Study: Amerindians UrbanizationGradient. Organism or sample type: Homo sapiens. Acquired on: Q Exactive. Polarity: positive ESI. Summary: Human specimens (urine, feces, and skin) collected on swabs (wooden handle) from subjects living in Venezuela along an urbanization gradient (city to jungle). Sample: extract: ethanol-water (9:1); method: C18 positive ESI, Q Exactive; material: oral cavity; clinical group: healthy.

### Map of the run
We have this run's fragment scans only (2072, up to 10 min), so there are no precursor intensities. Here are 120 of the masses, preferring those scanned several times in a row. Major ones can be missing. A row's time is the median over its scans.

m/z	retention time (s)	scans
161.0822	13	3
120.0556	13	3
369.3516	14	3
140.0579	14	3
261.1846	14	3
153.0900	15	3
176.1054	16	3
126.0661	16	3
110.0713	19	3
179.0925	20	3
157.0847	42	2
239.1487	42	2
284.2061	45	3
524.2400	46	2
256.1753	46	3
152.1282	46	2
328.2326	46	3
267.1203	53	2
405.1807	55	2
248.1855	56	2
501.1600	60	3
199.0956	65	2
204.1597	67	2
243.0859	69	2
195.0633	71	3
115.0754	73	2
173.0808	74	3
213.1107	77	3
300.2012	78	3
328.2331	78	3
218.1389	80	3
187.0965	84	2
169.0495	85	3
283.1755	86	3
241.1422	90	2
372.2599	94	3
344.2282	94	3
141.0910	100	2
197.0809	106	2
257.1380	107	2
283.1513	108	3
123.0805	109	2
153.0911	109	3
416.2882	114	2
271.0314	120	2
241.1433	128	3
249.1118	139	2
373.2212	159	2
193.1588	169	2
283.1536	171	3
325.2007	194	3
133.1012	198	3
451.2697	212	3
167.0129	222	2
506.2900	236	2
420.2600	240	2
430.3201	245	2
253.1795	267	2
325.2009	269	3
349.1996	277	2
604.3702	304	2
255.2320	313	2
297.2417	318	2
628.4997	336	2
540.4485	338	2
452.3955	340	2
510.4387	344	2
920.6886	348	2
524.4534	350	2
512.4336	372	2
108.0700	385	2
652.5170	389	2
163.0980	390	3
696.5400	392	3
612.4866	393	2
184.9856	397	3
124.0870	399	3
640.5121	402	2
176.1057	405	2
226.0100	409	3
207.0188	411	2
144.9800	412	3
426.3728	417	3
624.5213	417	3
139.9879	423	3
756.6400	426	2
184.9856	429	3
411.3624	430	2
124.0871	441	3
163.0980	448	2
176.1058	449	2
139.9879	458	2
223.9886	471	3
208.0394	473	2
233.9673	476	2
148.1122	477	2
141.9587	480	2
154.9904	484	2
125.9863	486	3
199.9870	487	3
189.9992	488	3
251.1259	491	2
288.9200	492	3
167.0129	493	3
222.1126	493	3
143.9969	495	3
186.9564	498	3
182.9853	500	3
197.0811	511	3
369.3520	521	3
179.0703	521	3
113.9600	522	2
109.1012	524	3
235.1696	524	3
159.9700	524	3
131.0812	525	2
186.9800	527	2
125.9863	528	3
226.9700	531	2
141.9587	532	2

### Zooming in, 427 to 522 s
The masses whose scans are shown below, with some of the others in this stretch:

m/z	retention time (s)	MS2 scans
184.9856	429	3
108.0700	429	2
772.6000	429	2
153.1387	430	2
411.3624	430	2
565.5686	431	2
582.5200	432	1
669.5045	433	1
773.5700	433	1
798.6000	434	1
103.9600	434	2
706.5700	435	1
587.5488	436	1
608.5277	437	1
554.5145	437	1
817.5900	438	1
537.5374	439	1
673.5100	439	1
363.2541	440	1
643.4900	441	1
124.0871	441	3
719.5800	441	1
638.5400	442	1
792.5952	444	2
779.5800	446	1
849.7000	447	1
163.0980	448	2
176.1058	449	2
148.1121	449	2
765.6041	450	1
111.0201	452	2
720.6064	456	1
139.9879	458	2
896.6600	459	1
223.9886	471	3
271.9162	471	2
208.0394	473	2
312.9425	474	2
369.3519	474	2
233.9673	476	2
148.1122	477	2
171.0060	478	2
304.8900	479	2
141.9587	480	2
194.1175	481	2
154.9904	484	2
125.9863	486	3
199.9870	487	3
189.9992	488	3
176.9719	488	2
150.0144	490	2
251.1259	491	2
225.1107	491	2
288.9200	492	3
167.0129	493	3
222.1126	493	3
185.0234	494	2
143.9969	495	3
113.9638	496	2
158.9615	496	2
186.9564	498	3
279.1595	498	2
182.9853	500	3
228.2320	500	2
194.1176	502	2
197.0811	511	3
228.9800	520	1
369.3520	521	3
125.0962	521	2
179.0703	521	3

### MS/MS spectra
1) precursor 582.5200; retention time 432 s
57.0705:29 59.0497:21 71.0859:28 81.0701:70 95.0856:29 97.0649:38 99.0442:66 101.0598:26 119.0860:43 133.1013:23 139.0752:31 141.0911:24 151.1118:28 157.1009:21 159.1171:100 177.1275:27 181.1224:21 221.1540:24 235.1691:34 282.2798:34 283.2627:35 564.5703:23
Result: By mass alone: 159.1171 C12H15+, 157.1009 C12H13+, 133.1013 C10H13+, 119.0860 C9H11+, 95.0856 C7H11+, 81.0701 C6H9+, 71.0859 C5H11+, 59.0497 C3H7O+, 57.0705 C4H9+. Ranked ion formulas (unconfirmed): C34H68N3O4+ 0.14. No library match.

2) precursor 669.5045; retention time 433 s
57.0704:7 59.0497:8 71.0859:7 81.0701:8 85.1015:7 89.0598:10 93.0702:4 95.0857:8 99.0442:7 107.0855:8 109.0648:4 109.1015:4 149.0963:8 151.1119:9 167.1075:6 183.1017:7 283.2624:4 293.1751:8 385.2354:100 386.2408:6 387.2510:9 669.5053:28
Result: By mass alone: 107.0855 C8H11+, 95.0857 C7H11+, 89.0598 C4H9O2+, 85.1015 C6H13+, 81.0701 C6H9+, 71.0859 C5H11+, 59.0497 C3H7O+, 57.0704 C4H9+. Ranked ion formulas (unconfirmed): C37H69N2O8+ 0.18. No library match.

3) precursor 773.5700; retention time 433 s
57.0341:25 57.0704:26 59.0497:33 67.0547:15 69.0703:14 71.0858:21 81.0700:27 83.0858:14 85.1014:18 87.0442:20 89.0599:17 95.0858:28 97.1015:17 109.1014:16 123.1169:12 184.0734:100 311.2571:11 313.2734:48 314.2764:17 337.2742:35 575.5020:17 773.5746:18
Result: By mass alone: 123.1169 C9H15+, 109.1014 C8H13+, 97.1015 C7H13+, 95.0858 C7H11+, 89.0599 C4H9O2+, 87.0442 C4H7O2+, 85.1014 C6H13+, 83.0858 C6H11+, 81.0700 C6H9+, 71.0858 C5H11+, 69.0703 C5H9+, 67.0547 C5H7+, 59.0497 C3H7O+, 57.0704 C4H9+, 57.0341 C3H5O+. No formula scored well. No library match.

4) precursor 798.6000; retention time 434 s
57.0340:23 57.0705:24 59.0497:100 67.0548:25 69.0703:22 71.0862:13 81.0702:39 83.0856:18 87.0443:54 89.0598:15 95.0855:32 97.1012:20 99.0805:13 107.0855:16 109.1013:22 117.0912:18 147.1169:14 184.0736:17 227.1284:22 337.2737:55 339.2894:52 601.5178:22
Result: Ion formula probably C45H85NO8P+. (p = 0.77).
Peaks: 601.5178 = C39H69O4+ | 339.2894 = C21H39O3+ | 337.2737 = C21H37O3+ | 227.1284 = C12H19O4+ | 184.0736 = C5H15NO4P+ | 147.1169 = C11H15+ | 117.0912 = C6H13O2+ | 109.1013 = C8H13+ | 107.0855 = C8H11+ | 99.0805 = C6H11O+ | 97.1012 = C7H13+ | 95.0855 = C7H11+ | 87.0443 = C4H7O2+ | 83.0856 = C6H11+ | 81.0702 = C6H9+ | 71.0862 = C5H11+ | 69.0703 = C5H9+ | 67.0548 = C5H7+ | 59.0497 = C3H7O+ | 57.0705 = C4H9+ | 57.0340 = C3H5O+

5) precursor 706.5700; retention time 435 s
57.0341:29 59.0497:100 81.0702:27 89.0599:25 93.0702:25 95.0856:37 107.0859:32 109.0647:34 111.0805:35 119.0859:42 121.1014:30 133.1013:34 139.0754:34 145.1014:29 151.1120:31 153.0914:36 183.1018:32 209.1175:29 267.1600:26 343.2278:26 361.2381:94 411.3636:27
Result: By mass alone: 145.1014 C11H13+, 133.1013 C10H13+, 119.0859 C9H11+, 107.0859 C8H11+, 95.0856 C7H11+, 93.0702 C7H9+, 89.0599 C4H9O2+, 81.0702 C6H9+, 59.0497 C3H7O+, 57.0341 C3H5O+. No formula scored well. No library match.

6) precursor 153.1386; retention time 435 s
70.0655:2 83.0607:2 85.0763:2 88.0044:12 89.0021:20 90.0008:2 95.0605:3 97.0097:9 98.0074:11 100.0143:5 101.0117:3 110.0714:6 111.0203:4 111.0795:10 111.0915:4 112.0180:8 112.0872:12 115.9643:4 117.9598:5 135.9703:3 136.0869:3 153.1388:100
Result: Ion formula probably C9H17N2+. This ion alone may not settle the call.

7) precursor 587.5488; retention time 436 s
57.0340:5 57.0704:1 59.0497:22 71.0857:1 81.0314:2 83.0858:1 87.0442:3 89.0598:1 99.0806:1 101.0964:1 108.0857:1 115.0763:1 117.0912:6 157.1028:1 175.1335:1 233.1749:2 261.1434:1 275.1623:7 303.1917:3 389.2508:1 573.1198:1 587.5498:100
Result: [M+Na]+ of C36H72N2O2; a weak lead is N-[2-(hexadecanoylamino)ethyl]octadecanamide, CCCCCCCCCCCCCCCCCC(=O)NCCNC(=O)CCCCCCCCCCCCCCC or something close to it. This ion alone may not settle the call. (p = 0.69).
Peaks: 587.5498 = precursor | 117.0912 = C6H13O2+ | 115.0763 = C6H11O2+ | 99.0806 = C6H11O+ | 87.0442 = C4H7O2+ | 81.0314 = C3H6NaO+ | 59.0497 = C3H7O+ | 57.0340 = C3H5O+

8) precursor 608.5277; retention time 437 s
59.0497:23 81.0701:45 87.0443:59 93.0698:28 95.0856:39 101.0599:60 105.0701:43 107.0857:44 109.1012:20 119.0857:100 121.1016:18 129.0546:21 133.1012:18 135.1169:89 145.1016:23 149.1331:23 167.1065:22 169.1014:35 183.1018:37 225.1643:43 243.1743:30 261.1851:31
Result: By mass alone: 169.1014 C13H13+, 149.1331 C11H17+, 145.1016 C11H13+, 135.1169 C10H15+, 133.1012 C10H13+, 119.0857 C9H11+, 109.1012 C8H13+, 107.0857 C8H11+, 105.0701 C8H9+, 95.0856 C7H11+, 93.0698 C7H9+, 87.0443 C4H7O2+, 81.0701 C6H9+, 59.0497 C3H7O+. Ranked ion formulas (unconfirmed): C37H70NO5+ 0.40. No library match.

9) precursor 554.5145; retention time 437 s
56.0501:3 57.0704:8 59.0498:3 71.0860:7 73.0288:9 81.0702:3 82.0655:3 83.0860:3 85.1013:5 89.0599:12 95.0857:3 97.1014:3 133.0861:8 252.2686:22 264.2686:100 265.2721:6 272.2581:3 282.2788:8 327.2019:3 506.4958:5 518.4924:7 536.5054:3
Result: C34H68NO4+; most likely C34H67NO4 as [M+H]+. No structure assigned. (p = 0.99). Likely class: Sphingolipids.
Peaks: 518.4924 = C34H64NO2+ loss of 2 H2O | 506.4958 = C33H64NO2+ loss of CH4O2 | 282.2788 = C18H36NO+ | 264.2686 = C18H34N+ | 252.2686 = C17H34N+ | 85.1013 = C6H13+ | 73.0288 = C3H5O2+ | 71.0860 = C5H11+ | 57.0704 = C4H9+

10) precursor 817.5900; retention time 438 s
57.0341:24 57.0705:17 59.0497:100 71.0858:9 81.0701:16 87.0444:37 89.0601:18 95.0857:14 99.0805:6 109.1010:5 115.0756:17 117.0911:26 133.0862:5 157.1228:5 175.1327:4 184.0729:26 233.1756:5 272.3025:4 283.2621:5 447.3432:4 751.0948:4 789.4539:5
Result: By mass alone: 157.1228 C9H17O2+, 95.0857 C7H11+, 89.0601 C4H9O2+, 87.0444 C4H7O2+, 81.0701 C6H9+, 71.0858 C5H11+, 59.0497 C3H7O+, 57.0705 C4H9+, 57.0341 C3H5O+. No formula scored well. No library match.

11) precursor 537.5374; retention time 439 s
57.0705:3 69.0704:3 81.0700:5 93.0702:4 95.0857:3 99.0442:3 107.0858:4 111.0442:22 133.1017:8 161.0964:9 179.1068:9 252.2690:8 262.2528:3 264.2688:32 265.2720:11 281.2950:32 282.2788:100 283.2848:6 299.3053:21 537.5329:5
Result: [M+H]+ of C34H68N2O2; a weak lead is N-[2-(hexadecanoylamino)ethyl]hexadecanamide, CCCCCCCCCCCCCCCC(=O)NCCNC(=O)CCCCCCCCCCCCCCC or something close to it. (p = 0.57). Likely class: Fatty Acyls. A better scan would help confirm this.
Peaks: 537.5329 = precursor | 299.3053 = C18H39N2O+ | 282.2788 = C18H36NO+ | 281.2950 = C18H37N2+ | 264.2688 = C18H34N+ | 252.2690 = C17H34N+ | 179.1068 = C11H15O2+ | 161.0964 = C11H13O+ | 133.1017 = C10H13+ | 111.0442 = C6H7O2+ | 107.0858 = C8H11+ | 81.0700 = C6H9+

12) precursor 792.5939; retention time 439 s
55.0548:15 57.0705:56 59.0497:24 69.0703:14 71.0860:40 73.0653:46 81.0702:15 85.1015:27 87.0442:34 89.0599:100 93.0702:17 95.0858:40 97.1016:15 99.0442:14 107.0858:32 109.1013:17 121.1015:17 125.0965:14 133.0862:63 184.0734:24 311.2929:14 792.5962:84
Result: Likely the lipid HexCer 38:2;O3 (C44H83NO9, [M+Na]+). This ion alone may not settle the call. (p = 0.75).
Peaks: 792.5962 = precursor | 311.2929 = C20H39O2+ | 125.0965 = C8H13O+ | 109.1013 = C8H13+ | 107.0858 = C8H11+ | 99.0442 = C5H7O2+ | 97.1016 = C7H13+ | 95.0858 = C7H11+ | 93.0702 = C7H9+ | 87.0442 = C4H7O2+ | 85.1015 = C6H13+ | 81.0702 = C6H9+ | 73.0653 = C4H9O+ | 71.0860 = C5H11+ | 69.0703 = C5H9+ | 59.0497 = C3H7O+ | 57.0705 = C4H9+ | 55.0548 = C4H7+

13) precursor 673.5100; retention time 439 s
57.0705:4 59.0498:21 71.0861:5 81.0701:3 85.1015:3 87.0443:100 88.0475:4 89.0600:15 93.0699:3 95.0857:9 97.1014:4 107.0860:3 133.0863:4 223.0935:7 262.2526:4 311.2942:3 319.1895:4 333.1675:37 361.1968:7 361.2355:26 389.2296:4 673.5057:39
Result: By mass alone: 95.0857 C7H11+, 89.0600 C4H9O2+, 87.0443 C4H7O2+, 59.0498 C3H7O+. No formula scored well. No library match.

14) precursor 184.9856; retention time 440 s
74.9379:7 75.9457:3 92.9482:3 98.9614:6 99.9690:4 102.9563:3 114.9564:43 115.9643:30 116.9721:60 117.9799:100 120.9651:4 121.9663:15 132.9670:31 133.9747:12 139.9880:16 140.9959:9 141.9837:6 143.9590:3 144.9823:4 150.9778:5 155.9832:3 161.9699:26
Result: Likely inorganic or metal-containing ion. (p = 0.80)

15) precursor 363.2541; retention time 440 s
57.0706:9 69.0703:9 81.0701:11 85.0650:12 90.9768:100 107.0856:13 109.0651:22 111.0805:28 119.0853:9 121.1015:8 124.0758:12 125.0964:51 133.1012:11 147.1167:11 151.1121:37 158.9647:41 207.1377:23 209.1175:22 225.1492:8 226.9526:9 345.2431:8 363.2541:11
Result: Ion formula probably C22H35O4+. A better scan would help confirm this. (p = 0.84).
Peaks: 363.2541 = precursor | 345.2431 = C22H33O3+ loss of H2O | 225.1492 = C13H21O3+ | 209.1175 = C12H17O3+ | 207.1377 = C13H19O2+ | 151.1121 = C10H15O+ | 147.1167 = C11H15+ | 133.1012 = C10H13+ | 125.0964 = C8H13O+ | 119.0853 = C9H11+ | 111.0805 = C7H11O+ | 109.0651 = C7H9O+ | 107.0856 = C8H11+ | 85.0650 = C5H9O+ | 81.0701 = C6H9+ | 69.0703 = C5H9+ | 57.0706 = C4H9+

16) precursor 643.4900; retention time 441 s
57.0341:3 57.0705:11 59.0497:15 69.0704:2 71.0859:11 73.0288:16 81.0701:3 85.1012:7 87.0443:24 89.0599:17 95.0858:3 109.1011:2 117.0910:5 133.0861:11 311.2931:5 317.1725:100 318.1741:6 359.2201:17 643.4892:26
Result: By mass alone: 89.0599 C4H9O2+, 87.0443 C4H7O2+, 85.1012 C6H13+, 73.0288 C3H5O2+, 71.0859 C5H11+, 59.0497 C3H7O+, 57.0705 C4H9+. Ranked ion formulas (unconfirmed): C35H67N2O8+ 0.20. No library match.

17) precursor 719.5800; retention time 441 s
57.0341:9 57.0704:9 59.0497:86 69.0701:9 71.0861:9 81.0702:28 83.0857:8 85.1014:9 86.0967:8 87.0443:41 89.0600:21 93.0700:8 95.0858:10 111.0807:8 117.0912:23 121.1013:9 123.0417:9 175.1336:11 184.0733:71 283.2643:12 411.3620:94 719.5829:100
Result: By mass alone: 95.0858 C7H11+, 93.0700 C7H9+, 89.0600 C4H9O2+, 87.0443 C4H7O2+, 86.0967 C5H12N+, 85.1014 C6H13+, 83.0857 C6H11+, 81.0702 C6H9+, 71.0861 C5H11+, 69.0701 C5H9+, 59.0497 C3H7O+, 57.0704 C4H9+, 57.0341 C3H5O+. No formula scored well. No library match.

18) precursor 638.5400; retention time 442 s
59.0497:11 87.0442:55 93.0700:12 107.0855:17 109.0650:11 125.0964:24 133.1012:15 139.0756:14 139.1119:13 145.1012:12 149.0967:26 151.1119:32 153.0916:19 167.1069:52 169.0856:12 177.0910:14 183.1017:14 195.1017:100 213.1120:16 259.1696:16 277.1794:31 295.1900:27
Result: By mass alone: 149.0967 C10H13O+, 145.1012 C11H13+, 133.1012 C10H13+, 107.0855 C8H11+, 93.0700 C7H9+, 87.0442 C4H7O2+, 59.0497 C3H7O+. No formula scored well. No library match.

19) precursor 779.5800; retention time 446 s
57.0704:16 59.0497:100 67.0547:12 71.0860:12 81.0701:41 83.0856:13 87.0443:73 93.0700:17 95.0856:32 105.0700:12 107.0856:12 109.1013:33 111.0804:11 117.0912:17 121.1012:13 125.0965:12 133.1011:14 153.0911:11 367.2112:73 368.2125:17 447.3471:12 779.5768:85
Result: By mass alone: 133.1011 C10H13+, 125.0965 C8H13O+, 109.1013 C8H13+, 107.0856 C8H11+, 105.0700 C8H9+, 95.0856 C7H11+, 93.0700 C7H9+, 87.0443 C4H7O2+, 83.0856 C6H11+, 81.0701 C6H9+, 71.0860 C5H11+, 67.0547 C5H7+, 59.0497 C3H7O+, 57.0704 C4H9+. No formula scored well. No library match.

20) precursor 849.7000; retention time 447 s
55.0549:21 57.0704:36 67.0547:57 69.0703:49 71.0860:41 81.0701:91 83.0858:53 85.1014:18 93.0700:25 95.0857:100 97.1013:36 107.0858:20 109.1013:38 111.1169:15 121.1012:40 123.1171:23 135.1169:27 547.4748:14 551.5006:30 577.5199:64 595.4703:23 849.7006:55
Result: Ion formula probably C53H94NaO6+. (p = 0.63).
Peaks: 849.7006 = precursor | 547.4748 = C35H63O4+ | 135.1169 = C10H15+ | 123.1171 = C9H15+ | 111.1169 = C8H15+ | 109.1013 = C8H13+ | 107.0858 = C8H11+ | 97.1013 = C7H13+ | 95.0857 = C7H11+ | 93.0700 = C7H9+ | 85.1014 = C6H13+ | 83.0858 = C6H11+ | 81.0701 = C6H9+ | 71.0860 = C5H11+ | 69.0703 = C5H9+ | 67.0547 = C5H7+ | 57.0704 = C4H9+ | 55.0549 = C4H7+

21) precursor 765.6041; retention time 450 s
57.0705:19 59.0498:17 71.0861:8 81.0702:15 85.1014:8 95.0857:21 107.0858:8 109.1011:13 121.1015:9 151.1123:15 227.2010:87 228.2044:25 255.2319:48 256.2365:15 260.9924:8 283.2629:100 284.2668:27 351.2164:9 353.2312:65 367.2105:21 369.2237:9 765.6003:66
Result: By mass alone: 151.1123 C10H15O+, 109.1011 C8H13+, 107.0858 C8H11+, 95.0857 C7H11+, 85.1014 C6H13+, 81.0702 C6H9+, 71.0861 C5H11+, 59.0498 C3H7O+, 57.0705 C4H9+. No formula scored well. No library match.

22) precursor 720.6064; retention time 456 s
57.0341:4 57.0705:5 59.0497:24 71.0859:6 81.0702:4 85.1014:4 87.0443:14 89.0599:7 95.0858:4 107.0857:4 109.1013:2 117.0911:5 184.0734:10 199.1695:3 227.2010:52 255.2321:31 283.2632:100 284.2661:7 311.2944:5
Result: By mass alone: 89.0599 C4H9O2+, 87.0443 C4H7O2+, 71.0859 C5H11+, 59.0497 C3H7O+, 57.0705 C4H9+. Ranked ion formulas (unconfirmed): C44H83NO4P+ 0.11. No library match.

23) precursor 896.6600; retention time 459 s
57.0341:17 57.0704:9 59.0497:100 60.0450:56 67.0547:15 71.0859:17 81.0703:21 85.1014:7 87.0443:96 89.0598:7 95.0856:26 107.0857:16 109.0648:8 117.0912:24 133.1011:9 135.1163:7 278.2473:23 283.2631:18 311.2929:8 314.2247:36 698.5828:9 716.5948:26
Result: Precursor loses C6H12O6 to 716.5948. By mass alone: 135.1163 C10H15+, 133.1011 C10H13+, 107.0857 C8H11+, 95.0856 C7H11+, 89.0598 C4H9O2+, 87.0443 C4H7O2+, 85.1014 C6H13+, 81.0703 C6H9+, 71.0859 C5H11+, 67.0547 C5H7+, 60.0450 C2H6NO+, 59.0497 C3H7O+, 57.0704 C4H9+, 57.0341 C3H5O+. No formula scored well. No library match.

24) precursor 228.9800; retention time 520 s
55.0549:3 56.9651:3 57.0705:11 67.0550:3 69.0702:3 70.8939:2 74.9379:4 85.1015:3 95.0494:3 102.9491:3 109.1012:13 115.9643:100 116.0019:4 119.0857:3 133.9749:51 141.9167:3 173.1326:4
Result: No formula scored well. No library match.

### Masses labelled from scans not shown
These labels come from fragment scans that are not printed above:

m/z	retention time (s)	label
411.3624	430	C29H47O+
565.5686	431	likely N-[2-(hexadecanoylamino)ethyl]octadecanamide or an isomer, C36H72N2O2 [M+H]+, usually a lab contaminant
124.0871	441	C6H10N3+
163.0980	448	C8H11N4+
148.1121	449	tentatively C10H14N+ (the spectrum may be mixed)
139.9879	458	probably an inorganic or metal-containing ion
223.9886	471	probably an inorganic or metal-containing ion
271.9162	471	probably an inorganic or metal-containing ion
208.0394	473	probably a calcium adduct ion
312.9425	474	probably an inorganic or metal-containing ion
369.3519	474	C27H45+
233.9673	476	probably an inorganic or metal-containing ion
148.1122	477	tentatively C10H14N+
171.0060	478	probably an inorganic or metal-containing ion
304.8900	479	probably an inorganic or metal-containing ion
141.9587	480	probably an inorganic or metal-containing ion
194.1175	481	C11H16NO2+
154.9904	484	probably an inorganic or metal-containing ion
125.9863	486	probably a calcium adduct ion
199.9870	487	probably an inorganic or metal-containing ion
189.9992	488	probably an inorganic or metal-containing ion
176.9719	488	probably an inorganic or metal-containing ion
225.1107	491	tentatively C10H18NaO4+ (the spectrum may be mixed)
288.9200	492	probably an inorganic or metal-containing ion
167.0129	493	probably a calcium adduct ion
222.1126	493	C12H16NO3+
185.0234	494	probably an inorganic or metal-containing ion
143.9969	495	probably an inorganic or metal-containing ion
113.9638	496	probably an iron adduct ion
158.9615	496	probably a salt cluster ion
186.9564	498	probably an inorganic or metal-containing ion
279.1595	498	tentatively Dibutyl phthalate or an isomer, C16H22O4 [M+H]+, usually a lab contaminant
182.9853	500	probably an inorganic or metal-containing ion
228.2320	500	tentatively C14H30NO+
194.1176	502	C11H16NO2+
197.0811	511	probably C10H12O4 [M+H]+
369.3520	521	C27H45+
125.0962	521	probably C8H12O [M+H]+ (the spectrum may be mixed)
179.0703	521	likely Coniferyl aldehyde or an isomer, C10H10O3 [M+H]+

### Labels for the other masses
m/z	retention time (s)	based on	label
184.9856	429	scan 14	probably an inorganic or metal-containing ion
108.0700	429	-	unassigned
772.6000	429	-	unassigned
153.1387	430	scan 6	tentatively C9H17N2+
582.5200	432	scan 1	unassigned
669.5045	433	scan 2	unassigned
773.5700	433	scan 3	unassigned
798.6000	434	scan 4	tentatively C45H85NO8P+
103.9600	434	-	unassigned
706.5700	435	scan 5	unassigned
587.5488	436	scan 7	tentatively N-[2-(hexadecanoylamino)ethyl]octadecanamide or an isomer, C36H72N2O2 [M+Na]+, usually a lab contaminant
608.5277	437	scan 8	unassigned
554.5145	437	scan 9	probably C34H67NO4 [M+H]+
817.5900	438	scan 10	unassigned
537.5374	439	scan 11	tentatively N-[2-(hexadecanoylamino)ethyl]hexadecanamide or an isomer, C34H68N2O2 [M+H]+, usually a lab contaminant
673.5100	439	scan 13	unassigned
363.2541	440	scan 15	tentatively C22H35O4+
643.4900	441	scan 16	unassigned
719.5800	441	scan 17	unassigned
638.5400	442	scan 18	unassigned
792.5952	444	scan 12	likely HexCer 38:2;O3, C44H83NO9 [M+Na]+
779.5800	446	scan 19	unassigned
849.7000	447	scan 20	tentatively C53H94NaO6+
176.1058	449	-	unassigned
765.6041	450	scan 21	unassigned
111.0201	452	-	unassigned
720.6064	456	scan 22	unassigned
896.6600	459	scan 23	unassigned
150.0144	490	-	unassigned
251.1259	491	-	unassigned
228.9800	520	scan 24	unassigned